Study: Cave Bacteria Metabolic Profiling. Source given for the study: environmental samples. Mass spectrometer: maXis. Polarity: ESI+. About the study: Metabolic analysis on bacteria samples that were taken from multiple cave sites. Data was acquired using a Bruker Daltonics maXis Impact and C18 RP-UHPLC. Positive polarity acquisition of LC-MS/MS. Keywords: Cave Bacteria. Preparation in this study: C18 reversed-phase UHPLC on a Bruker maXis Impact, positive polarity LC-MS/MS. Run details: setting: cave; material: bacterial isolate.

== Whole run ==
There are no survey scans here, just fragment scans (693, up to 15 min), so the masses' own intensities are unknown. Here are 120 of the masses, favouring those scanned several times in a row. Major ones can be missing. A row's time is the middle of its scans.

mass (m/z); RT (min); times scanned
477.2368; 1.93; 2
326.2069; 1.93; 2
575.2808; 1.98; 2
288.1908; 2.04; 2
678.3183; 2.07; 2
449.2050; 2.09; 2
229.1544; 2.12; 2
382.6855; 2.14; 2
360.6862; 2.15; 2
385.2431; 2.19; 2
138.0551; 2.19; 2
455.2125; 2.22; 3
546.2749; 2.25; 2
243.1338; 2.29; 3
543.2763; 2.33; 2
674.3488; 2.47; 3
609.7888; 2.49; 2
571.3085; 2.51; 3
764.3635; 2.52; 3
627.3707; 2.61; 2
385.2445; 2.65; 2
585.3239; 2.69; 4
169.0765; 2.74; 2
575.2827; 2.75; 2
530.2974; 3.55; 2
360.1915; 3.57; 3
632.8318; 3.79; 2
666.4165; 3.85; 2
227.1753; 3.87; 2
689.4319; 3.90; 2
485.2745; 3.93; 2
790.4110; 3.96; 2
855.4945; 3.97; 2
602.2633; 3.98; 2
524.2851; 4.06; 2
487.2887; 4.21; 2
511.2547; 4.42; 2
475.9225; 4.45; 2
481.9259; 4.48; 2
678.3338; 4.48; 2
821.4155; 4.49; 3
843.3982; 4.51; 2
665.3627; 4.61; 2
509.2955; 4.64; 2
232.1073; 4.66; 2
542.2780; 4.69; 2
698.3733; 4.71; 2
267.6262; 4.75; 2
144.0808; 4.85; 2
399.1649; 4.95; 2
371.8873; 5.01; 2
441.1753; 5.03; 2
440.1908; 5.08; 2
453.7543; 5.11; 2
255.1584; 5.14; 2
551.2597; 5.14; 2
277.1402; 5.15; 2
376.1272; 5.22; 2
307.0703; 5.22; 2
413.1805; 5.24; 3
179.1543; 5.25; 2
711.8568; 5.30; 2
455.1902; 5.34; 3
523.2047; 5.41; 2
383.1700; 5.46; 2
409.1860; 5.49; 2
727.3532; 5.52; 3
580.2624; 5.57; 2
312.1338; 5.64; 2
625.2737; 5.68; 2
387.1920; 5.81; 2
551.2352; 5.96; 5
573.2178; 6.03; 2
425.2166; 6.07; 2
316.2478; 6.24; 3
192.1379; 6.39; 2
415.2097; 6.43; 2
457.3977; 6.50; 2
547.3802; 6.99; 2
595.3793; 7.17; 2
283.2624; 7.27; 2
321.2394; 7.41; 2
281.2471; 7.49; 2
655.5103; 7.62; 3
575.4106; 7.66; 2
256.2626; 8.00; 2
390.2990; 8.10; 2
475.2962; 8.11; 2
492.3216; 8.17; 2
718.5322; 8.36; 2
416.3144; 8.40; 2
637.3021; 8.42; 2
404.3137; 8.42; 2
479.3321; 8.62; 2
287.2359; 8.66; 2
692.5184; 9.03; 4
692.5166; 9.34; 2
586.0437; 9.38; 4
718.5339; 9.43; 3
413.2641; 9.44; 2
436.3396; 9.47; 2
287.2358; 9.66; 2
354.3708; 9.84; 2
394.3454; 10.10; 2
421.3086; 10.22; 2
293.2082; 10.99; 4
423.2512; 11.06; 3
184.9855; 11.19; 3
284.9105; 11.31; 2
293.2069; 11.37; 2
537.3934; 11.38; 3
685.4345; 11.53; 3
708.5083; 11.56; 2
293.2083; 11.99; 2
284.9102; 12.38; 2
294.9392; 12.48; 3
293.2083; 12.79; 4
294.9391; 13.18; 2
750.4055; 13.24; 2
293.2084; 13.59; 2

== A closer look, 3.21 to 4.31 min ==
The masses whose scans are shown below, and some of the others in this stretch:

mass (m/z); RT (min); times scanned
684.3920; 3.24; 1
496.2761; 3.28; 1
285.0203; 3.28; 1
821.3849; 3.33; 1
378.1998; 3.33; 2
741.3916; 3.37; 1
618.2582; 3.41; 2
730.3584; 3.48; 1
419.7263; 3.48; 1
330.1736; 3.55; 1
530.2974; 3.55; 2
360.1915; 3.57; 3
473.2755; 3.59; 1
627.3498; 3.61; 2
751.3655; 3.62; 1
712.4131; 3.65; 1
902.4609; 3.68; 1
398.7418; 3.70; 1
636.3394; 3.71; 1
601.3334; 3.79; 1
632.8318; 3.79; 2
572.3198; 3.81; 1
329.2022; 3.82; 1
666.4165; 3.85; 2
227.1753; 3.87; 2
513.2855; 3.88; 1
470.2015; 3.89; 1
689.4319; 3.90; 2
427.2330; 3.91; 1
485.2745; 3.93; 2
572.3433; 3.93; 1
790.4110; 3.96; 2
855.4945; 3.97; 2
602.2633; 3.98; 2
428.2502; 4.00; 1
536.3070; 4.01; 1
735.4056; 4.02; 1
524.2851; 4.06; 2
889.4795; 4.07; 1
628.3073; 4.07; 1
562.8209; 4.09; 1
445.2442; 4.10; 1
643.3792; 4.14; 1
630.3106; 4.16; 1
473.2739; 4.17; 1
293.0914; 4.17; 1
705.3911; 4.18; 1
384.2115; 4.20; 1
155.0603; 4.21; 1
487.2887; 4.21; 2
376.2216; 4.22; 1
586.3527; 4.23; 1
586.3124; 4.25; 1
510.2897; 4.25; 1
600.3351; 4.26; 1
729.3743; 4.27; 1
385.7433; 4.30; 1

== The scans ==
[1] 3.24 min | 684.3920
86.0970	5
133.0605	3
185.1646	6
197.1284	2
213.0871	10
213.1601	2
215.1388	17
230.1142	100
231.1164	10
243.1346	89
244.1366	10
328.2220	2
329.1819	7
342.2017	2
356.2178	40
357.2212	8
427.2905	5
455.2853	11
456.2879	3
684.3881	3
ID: Likely formula C31H53N7O10 ([M+H]+, ion C31H54N7O10+). Class: Carboxylic acids and derivatives.
Peak formulas, by exact mass:
  86.0970 = C5H12N+
  185.1646 = C10H21N2O+
  215.1388 = C10H19N2O3+
  684.3881 = C31H54N7O10+ (precursor)

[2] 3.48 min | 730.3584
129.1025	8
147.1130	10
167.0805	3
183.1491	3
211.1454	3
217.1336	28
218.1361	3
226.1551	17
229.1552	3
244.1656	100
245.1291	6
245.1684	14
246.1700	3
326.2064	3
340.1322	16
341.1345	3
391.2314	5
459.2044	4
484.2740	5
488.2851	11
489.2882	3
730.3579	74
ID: Likely formula C35H51N7O8S ([M+H]+, ion C35H52N7O8S+).
Ranked candidates for C35H51N7O8S [M+H]+:
  CSCCC(NC(=O)C1CCC(=O)N1)C(=O)N1CCCC1C(=O)NC(Cc1ccccc1)C(=O)N1CCCC1C(=O)NC(CCCCN)C(=O)O (in silico) 0.23
  none of these 0.77
Peak formulas, by exact mass:
  129.1025 = C6H13N2O+
  147.1130 = C6H15N2O2+
  217.1336 = C13H17N2O+
  226.1551 = C11H20N3O2+
  244.1656 = C11H22N3O3+
  730.3579 = C35H52N7O8S+ (precursor)

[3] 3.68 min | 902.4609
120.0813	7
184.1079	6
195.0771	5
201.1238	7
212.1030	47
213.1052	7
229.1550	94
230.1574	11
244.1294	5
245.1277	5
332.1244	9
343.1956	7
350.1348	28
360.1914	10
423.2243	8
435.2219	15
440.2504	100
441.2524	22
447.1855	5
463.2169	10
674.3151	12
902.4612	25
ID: Likely formula C42H63N9O13 ([M+H]+, ion C42H64N9O13+). Class: Peptidomimetics.
Ranked candidates for C42H63N9O13 [M+H]+:
  CCC(C)C(NC(=O)C1CCCN1C(=O)C(CC(N)=O)NC(=O)C1CCCN1C(=O)C(NC(=O)C(CC(=O)O)NC(=O)C(CO)NC(=O)C(N)Cc1ccccc1)C(C)CC)C(=O)O 0.14
  none of these 0.86
Peak formulas, by exact mass:
  120.0813 = C8H10N+
  184.1079 = C8H14N3O2+
  195.0771 = C9H11N2O3+
  201.1238 = C9H17N2O3+
  212.1030 = C9H14N3O3+
  229.1550 = C11H21N2O3+
  902.4612 = C42H64N9O13+ (precursor)

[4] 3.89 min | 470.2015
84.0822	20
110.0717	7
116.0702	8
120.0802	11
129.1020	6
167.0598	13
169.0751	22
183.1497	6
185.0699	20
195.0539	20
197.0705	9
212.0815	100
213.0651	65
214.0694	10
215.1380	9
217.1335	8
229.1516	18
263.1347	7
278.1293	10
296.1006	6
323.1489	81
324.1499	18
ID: Likely formula C23H27N5O6 ([M+H]+, ion C23H28N5O6+).
Ranked candidates for C23H27N5O6 [M+H]+:
  NCCCCC(NC(=O)c1cc2c(cn1)[nH]c1ccccc12)C(=O)NC(CCC(=O)O)C(=O)O (in silico) 0.16
  none of these 0.84
Peak formulas, by exact mass:
  84.0822 = C5H10N+
  110.0717 = C5H8N3+
  116.0702 = C5H10NO2+
  120.0802 = C8H10N+
  129.1020 = C6H13N2O+
  167.0598 = C11H7N2+
  169.0751 = C11H9N2+
  183.1497 = C10H19N2O+
  185.0699 = C11H9N2O+
  197.0705 = C12H9N2O+
  212.0815 = C12H10N3O+
  213.0651 = C12H9N2O2+
  215.1380 = C10H19N2O3+
  217.1335 = C13H17N2O+
  263.1347 = C9H19N4O5+
  278.1293 = C17H16N3O+ (loss of C6H12N2O5)

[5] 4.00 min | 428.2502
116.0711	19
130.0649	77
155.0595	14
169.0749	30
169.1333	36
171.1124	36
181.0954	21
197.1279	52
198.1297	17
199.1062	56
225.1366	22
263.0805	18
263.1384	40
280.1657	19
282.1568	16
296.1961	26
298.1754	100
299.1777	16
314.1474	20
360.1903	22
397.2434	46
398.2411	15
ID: Neutral losses: CH2O to 398.2411, C5H8 to 360.1903. Fragments with one fitting formula: 116.0711 C5H10NO2+. No formula scored well. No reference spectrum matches.

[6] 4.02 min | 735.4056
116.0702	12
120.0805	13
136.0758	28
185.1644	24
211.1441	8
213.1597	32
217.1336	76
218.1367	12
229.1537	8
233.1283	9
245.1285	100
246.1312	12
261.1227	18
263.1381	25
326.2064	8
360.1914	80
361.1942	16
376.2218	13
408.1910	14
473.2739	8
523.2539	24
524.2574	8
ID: [M+H]+ of C39H54N6O8; a weak lead is CC(C)CC(N)C(=O)NC(C(=O)NC(Cc1ccc(O)cc1)C(=O)N1CCCC1C(=O)NC(Cc1ccccc1)C(=O)N1CCCC1C(=O)O)C(C)C or something close to it. Class: Polypeptides.
Ranked candidates for C39H54N6O8 [M+H]+:
  CC(C)CC(N)C(=O)NC(C(=O)NC(Cc1ccc(O)cc1)C(=O)N1CCCC1C(=O)NC(Cc1ccccc1)C(=O)N1CCCC1C(=O)O)C(C)C 0.38
  CCC(C)C(NC(=O)C(N)C(C)C)C(=O)NC(Cc1ccc(O)cc1)C(=O)N1CCCC1C(=O)NC(Cc1ccccc1)C(=O)N1CCCC1C(=O)O (in silico) 0.03
  none of these 0.59
Peak formulas, by exact mass:
  116.0702 = C5H10NO2+
  120.0805 = C8H10N+
  136.0758 = C8H10NO+
  185.1644 = C10H21N2O+
  211.1441 = C11H19N2O2+
  213.1597 = C11H21N2O2+
  217.1336 = C13H17N2O+
  229.1537 = C11H21N2O3+
  233.1283 = C13H17N2O2+
  245.1285 = C14H17N2O2+

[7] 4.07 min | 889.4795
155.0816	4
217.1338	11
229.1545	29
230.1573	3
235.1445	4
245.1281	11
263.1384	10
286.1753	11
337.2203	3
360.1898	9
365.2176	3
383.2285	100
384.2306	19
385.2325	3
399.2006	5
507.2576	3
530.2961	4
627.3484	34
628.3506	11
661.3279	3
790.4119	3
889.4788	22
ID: [M+H]+ of C46H64N8O10; a weak lead is CCC(C)C(NC(=O)C1CCCN1C(=O)CNC(=O)C1CCCN1C(=O)C(Cc1ccccc1)NC(=O)C1CCCN1C(=O)C(Cc1ccc(O)cc1)NC(=O)C(N)C(C)C)C(=O)O or something close to it. Class: Carboxylic acids and derivatives.
Ranked candidates for C46H64N8O10 [M+H]+:
  CCC(C)C(NC(=O)C1CCCN1C(=O)CNC(=O)C1CCCN1C(=O)C(Cc1ccccc1)NC(=O)C1CCCN1C(=O)C(Cc1ccc(O)cc1)NC(=O)C(N)C(C)C)C(=O)O 0.38
  none of these 0.62
Peak formulas, by exact mass:
  217.1338 = C13H17N2O+
  889.4788 = C46H65N8O10+ (precursor)

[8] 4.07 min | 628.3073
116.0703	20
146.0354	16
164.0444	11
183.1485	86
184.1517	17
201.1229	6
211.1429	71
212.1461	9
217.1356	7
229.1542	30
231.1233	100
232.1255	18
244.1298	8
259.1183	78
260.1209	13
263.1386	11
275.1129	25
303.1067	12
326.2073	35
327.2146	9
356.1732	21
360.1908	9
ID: Likely formula C30H41N7O8 ([M+H]+, ion C30H42N7O8+).
Peak formulas, by exact mass:
  116.0703 = C5H10NO2+
  146.0354 = C7H4N3O+
  164.0444 = C7H6N3O2+
  183.1485 = C10H19N2O+
  201.1229 = C9H17N2O3+
  217.1356 = C13H17N2O+
  229.1542 = C11H21N2O3+
  263.1386 = C14H19N2O3+

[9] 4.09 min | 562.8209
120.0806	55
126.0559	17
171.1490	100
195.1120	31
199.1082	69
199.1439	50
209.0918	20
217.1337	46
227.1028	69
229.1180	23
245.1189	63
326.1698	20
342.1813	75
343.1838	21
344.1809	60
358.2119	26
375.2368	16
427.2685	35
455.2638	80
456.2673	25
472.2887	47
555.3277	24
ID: No formula scored well. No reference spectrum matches.

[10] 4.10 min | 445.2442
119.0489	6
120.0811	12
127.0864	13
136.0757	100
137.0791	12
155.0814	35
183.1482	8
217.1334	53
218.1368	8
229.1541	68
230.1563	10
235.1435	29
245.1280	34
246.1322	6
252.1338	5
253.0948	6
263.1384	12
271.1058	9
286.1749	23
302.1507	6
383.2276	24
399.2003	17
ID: Neutral losses: C2H6O to 399.2003. Candidate ion formulas, none certain: C23H33N4O5+, score 0.10. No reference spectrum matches.

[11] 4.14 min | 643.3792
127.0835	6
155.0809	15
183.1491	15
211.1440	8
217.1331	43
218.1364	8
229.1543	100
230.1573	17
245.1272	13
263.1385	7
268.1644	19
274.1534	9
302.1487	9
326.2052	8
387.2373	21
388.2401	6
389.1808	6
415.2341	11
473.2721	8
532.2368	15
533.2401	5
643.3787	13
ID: Likely formula C33H50N6O7 ([M+H]+, ion C33H51N6O7+). Class: Polypeptides.
Peak formulas, by exact mass:
  155.0809 = C7H11N2O2+
  183.1491 = C10H19N2O+
  211.1440 = C11H19N2O2+
  217.1331 = C13H17N2O+
  229.1543 = C11H21N2O3+
  263.1385 = C14H19N2O3+
  643.3787 = C33H51N6O7+ (precursor)

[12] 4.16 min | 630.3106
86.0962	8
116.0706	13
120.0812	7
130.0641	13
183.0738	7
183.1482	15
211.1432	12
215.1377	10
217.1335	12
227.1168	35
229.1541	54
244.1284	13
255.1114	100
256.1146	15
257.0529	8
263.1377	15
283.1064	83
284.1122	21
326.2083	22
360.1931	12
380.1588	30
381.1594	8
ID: Likely formula C31H43N5O9 ([M+H]+, ion C31H44N5O9+). This scan alone may not settle the call.
Peak formulas, by exact mass:
  86.0962 = C5H12N+
  116.0706 = C5H10NO2+
  120.0812 = C8H10N+
  130.0641 = C9H8N+
  183.1482 = C10H19N2O+
  211.1432 = C11H19N2O2+
  217.1335 = C13H17N2O+
  227.1168 = C14H15N2O+
  229.1541 = C11H21N2O3+
  244.1284 = C10H18N3O4+

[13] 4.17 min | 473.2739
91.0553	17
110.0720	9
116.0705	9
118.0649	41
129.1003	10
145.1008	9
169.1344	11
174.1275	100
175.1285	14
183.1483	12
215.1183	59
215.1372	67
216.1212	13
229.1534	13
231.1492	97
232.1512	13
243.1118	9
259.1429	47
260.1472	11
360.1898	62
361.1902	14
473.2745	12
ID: Ion formula probably C25H37N4O5+.
Peak formulas, by exact mass:
  91.0553 = C7H7+
  110.0720 = C5H8N3+
  116.0705 = C5H10NO2+
  118.0649 = C8H8N+
  145.1008 = C11H13+
  169.1344 = C9H17N2O+
  174.1275 = C12H16N+
  183.1483 = C10H19N2O+
  215.1183 = C13H15N2O+
  215.1372 = C10H19N2O3+
  229.1534 = C11H21N2O3+
  231.1492 = C14H19N2O+
  360.1898 = C19H26N3O4+ (loss of C6H11NO)
  473.2745 = C25H37N4O5+ (precursor)

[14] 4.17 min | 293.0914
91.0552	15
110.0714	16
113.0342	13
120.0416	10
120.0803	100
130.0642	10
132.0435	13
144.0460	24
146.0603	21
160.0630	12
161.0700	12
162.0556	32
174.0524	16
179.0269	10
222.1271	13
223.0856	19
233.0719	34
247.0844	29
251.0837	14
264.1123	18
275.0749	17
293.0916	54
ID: Likely formula C17H12N2O3 ([M+H]+, ion C17H13N2O3+). This scan alone may not settle the call.
Ranked candidates:
  O=C1CC2(O)c3ccccc3N3C(=O)c4ccccc4N1C32 as [M+H]+ 0.15
  2-[(2,5-dioxo-1-phenylpyrrolidin-3-yl)amino]benzoic acid, O=C(O)c1ccccc1NC1CC(=O)N(c2ccccc2)C1=O as [M+H-H2O]+ 0.06
  3-(1,2-benzoxazol-3-yl)-1-phenylpyrrolidine-2,5-dione, O=C1CC(c2noc3ccccc23)C(=O)N1c1ccccc1 as [M+H]+ 0.03
  none of these 0.76
Peak formulas, by exact mass:
  91.0552 = C7H7+
  113.0342 = C4H5N2O2+ (loss of C13H8O)
  130.0642 = C9H8N+ (loss of C8H5NO3)
  132.0435 = C8H6NO+ (loss of C9H7NO2)
  144.0460 = C9H6NO+ (loss of C8H7NO2)
  146.0603 = C9H8NO+ (loss of C8H5NO2)
  161.0700 = C9H9N2O+ (loss of C8H4O2)
  162.0556 = C9H8NO2+ (loss of C8H5NO)
  223.0856 = C14H11N2O+ (loss of C3H2O2)
  233.0719 = C15H9N2O+ (loss of C2H4O2)
  247.0844 = C16H11N2O+ (loss of CH2O2)
  251.0837 = C15H11N2O2+ (loss of C2H2O)
  293.0916 = C17H13N2O3+ (precursor)

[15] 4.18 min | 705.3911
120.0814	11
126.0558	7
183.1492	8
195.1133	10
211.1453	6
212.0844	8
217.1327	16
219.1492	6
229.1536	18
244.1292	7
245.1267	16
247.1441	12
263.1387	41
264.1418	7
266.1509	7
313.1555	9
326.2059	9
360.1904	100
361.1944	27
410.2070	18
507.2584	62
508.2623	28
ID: Likely formula C38H52N6O7 ([M+H]+, ion C38H53N6O7+).
Peak formulas, by exact mass:
  120.0814 = C8H10N+
  126.0558 = C6H8NO2+
  183.1492 = C10H19N2O+
  195.1133 = C10H15N2O2+
  211.1453 = C11H19N2O2+
  217.1327 = C13H17N2O+
  219.1492 = C13H19N2O+
  229.1536 = C11H21N2O3+
  244.1292 = C10H18N3O4+
  247.1441 = C14H19N2O2+
  263.1387 = C14H19N2O3+
  266.1509 = C13H20N3O3+

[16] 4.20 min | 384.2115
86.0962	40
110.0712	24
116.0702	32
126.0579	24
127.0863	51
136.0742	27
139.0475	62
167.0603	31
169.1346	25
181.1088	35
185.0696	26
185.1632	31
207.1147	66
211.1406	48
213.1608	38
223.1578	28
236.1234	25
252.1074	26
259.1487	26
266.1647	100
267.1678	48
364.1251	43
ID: Fragments with one fitting formula: 116.0702 C5H10NO2+, 86.0962 C5H12N+. Commonly read as 86.0962 (leucine or isoleucine immonium), though other structures fit. No formula scored well. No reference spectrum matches.

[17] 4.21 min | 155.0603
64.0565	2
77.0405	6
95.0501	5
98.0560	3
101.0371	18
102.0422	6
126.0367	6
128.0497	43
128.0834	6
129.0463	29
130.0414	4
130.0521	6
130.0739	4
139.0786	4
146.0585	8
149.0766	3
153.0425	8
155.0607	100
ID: Likely formula C10H6N2 ([M+H]+, ion C10H7N2+). This scan alone may not settle the call.
Ranked candidates for C10H6N2 [M+H]+:
  3,6-diazatricyclo[6.2.2.02,7]dodeca-1,3,5,7,9,11-hexaene, c1cnc2c3ccc(cc3)c2n1 0.11
  none of these 0.89
Peak formulas, by exact mass:
  77.0405 = C6H5+ (loss of C4H2N2)
  101.0371 = C8H5+ (loss of C2H2N2)
  128.0497 = C9H6N+ (loss of HCN)
  129.0463 = C8H5N2+ (loss of C2H2)
  155.0607 = C10H7N2+ (precursor)

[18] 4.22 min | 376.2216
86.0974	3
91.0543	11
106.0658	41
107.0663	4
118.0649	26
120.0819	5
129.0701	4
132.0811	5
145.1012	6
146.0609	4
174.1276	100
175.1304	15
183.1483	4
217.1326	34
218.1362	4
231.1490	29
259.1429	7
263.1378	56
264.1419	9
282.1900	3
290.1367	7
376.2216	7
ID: Ion formula probably C20H30N3O4+. Class: Carboxylic acids and derivatives. This scan alone may not settle the call.
Peak formulas, by exact mass:
  91.0543 = C7H7+
  106.0658 = C7H8N+
  118.0649 = C8H8N+
  120.0819 = C8H10N+
  132.0811 = C9H10N+
  145.1012 = C11H13+
  174.1276 = C12H16N+
  183.1483 = C10H19N2O+ (loss of C10H11NO3)
  217.1326 = C13H17N2O+ (loss of C7H13NO3)
  231.1490 = C14H19N2O+ (loss of C6H11NO3)
  259.1429 = C15H19N2O2+ (loss of C5H11NO2)
  263.1378 = C14H19N2O3+ (loss of C6H11NO)
  290.1367 = C16H20NO4+ (loss of C4H10N2)
  376.2216 = C20H30N3O4+ (precursor)

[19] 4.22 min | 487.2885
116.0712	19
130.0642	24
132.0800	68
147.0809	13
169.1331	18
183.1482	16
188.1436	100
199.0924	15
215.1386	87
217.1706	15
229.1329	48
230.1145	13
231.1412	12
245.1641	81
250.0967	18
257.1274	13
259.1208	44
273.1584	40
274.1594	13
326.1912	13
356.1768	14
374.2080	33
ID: Likely formula C26H38N4O5 ([M+H]+, ion C26H39N4O5+).
Peak formulas, by exact mass:
  116.0712 = C5H10NO2+
  130.0642 = C9H8N+
  132.0800 = C9H10N+
  147.0809 = C10H11O+
  169.1331 = C9H17N2O+
  183.1482 = C10H19N2O+
  188.1436 = C13H18N+
  215.1386 = C10H19N2O3+
  217.1706 = C14H21N2+
  229.1329 = C14H17N2O+
  230.1145 = C9H16N3O4+
  245.1641 = C15H21N2O+
  250.0967 = C15H12N3O+
  326.1912 = C24H24N+
  356.1768 = C23H22N3O+

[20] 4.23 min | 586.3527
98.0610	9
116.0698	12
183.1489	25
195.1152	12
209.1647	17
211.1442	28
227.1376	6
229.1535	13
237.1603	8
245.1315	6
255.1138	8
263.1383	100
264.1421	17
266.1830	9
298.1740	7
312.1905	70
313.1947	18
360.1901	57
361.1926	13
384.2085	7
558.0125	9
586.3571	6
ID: Likely formula C31H47N5O6 ([M+H]+, ion C31H48N5O6+). This scan alone may not settle the call.
Peak formulas, by exact mass:
  98.0610 = C5H8NO+
  116.0698 = C5H10NO2+
  183.1489 = C10H19N2O+
  209.1647 = C12H21N2O+
  211.1442 = C11H19N2O2+
  229.1535 = C11H21N2O3+
  237.1603 = C13H21N2O2+
  255.1138 = C15H15N2O2+
  266.1830 = C9H24N5O4+
  586.3571 = C31H48N5O6+ (precursor)

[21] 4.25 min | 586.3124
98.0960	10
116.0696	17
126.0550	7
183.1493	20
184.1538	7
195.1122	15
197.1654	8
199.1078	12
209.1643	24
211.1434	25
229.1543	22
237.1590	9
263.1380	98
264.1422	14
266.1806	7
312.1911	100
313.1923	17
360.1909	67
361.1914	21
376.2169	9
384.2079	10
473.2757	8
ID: Ion formula probably C26H44N5O10+. This scan alone may not settle the call.
Peak formulas, by exact mass:
  98.0960 = C6H12N+
  116.0696 = C5H10NO2+
  126.0550 = C6H8NO2+
  183.1493 = C10H19N2O+
  195.1122 = C10H15N2O2+
  197.1654 = C11H21N2O+
  199.1078 = C9H15N2O3+
  209.1643 = C12H21N2O+
  211.1434 = C11H19N2O2+
  229.1543 = C11H21N2O3+
  237.1590 = C13H21N2O2+
  266.1806 = C9H24N5O4+
  376.2169 = C15H30N5O6+
  384.2079 = C13H30N5O8+

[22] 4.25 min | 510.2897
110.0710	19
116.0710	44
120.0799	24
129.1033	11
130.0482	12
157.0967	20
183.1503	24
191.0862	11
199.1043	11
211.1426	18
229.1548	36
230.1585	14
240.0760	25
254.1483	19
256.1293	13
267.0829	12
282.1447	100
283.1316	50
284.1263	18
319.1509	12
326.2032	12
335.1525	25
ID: Fragments with one fitting formula: 116.0710 C5H10NO2+. No formula scored well. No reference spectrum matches.

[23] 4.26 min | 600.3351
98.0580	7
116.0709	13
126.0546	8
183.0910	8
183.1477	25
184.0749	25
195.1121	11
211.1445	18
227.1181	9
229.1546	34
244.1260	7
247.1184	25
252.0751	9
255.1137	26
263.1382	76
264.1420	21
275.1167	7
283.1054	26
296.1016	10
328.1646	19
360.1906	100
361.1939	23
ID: Likely formula C31H45N5O7 ([M+H]+, ion C31H46N5O7+). Class: Polypeptides.
Peak formulas, by exact mass:
  116.0709 = C5H10NO2+
  126.0546 = C6H8NO2+
  183.0910 = C12H11N2+
  184.0749 = C12H10NO+
  195.1121 = C10H15N2O2+
  211.1445 = C11H19N2O2+
  227.1181 = C14H15N2O+
  229.1546 = C11H21N2O3+
  244.1260 = C5H18N5O6+
  255.1137 = C15H15N2O2+

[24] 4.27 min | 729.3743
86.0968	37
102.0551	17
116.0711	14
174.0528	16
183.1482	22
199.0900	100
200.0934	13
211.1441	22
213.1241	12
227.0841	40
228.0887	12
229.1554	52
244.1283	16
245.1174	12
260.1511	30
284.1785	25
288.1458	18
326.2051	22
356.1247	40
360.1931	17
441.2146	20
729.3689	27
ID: Fragments with one fitting formula: 116.0711 C5H10NO2+, 102.0551 C4H8NO2+, 86.0968 C5H12N+. Commonly read as 86.0968 (leucine or isoleucine immonium), though other structures fit. No formula scored well. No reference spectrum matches.

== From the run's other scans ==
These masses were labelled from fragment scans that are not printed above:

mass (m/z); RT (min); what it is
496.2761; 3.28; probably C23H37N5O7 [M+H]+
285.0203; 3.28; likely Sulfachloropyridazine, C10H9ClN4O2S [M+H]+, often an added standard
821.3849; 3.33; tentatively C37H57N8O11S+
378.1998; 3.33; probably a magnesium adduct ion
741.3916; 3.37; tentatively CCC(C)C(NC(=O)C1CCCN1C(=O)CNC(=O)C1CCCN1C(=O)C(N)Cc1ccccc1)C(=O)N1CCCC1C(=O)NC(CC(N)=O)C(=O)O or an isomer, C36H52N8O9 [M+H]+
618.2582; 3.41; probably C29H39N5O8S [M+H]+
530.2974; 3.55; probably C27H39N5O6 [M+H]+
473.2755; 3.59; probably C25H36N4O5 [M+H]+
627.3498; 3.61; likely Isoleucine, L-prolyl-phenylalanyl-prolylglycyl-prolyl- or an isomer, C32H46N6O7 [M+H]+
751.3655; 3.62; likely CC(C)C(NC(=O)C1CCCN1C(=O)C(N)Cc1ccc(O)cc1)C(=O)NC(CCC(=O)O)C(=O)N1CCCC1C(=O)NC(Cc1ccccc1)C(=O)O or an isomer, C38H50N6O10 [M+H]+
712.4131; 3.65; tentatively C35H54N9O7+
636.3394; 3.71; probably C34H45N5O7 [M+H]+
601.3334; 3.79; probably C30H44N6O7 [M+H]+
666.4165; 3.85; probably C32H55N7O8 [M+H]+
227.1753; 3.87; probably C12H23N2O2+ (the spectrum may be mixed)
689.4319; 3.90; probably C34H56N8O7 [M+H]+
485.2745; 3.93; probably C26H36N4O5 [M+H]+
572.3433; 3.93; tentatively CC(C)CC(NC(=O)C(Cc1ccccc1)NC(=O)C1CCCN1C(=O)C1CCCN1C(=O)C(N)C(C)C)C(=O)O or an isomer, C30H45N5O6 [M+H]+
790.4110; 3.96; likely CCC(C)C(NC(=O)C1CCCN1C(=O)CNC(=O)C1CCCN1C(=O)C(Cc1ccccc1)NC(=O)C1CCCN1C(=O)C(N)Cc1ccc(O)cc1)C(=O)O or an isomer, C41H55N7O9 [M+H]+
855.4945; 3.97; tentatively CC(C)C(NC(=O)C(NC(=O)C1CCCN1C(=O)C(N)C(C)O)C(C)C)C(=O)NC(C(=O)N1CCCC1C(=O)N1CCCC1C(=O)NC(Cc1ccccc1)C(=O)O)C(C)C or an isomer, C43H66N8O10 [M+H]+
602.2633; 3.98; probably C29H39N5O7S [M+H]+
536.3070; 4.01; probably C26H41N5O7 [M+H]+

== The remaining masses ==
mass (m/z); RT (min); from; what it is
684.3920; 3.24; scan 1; probably C31H53N7O10 [M+H]+
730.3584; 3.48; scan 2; probably C35H51N7O8S [M+H]+
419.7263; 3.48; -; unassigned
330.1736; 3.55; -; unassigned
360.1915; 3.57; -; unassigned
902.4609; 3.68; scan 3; probably C42H63N9O13 [M+H]+
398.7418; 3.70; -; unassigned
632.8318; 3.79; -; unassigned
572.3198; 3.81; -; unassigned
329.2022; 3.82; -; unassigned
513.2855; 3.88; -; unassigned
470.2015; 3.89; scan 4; probably C23H27N5O6 [M+H]+
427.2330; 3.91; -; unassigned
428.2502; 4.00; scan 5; unassigned
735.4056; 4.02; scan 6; tentatively CC(C)CC(N)C(=O)NC(C(=O)NC(Cc1ccc(O)cc1)C(=O)N1CCCC1C(=O)NC(Cc1ccccc1)C(=O)N1CCCC1C(=O)O)C(C)C or an isomer, C39H54N6O8 [M+H]+
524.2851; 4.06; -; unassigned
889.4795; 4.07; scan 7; tentatively CCC(C)C(NC(=O)C1CCCN1C(=O)CNC(=O)C1CCCN1C(=O)C(Cc1ccccc1)NC(=O)C1CCCN1C(=O)C(Cc1ccc(O)cc1)NC(=O)C(N)C(C)C)C(=O)O or an isomer, C46H64N8O10 [M+H]+
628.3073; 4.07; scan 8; probably C30H41N7O8 [M+H]+
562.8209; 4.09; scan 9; unassigned
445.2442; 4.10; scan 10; unassigned
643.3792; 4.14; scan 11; probably C33H50N6O7 [M+H]+
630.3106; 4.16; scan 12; probably C31H43N5O9 [M+H]+
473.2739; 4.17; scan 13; tentatively C25H37N4O5+
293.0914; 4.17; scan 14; probably C17H12N2O3 [M+H]+
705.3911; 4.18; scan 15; probably C38H52N6O7 [M+H]+
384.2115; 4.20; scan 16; unassigned
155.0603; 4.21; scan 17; probably C10H6N2 [M+H]+
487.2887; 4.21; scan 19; probably C26H38N4O5 [M+H]+
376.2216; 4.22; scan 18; tentatively C20H30N3O4+
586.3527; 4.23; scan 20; probably C31H47N5O6 [M+H]+
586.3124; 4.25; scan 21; tentatively C26H44N5O10+
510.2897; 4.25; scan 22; unassigned
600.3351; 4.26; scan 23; probably C31H45N5O7 [M+H]+
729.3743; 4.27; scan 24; unassigned
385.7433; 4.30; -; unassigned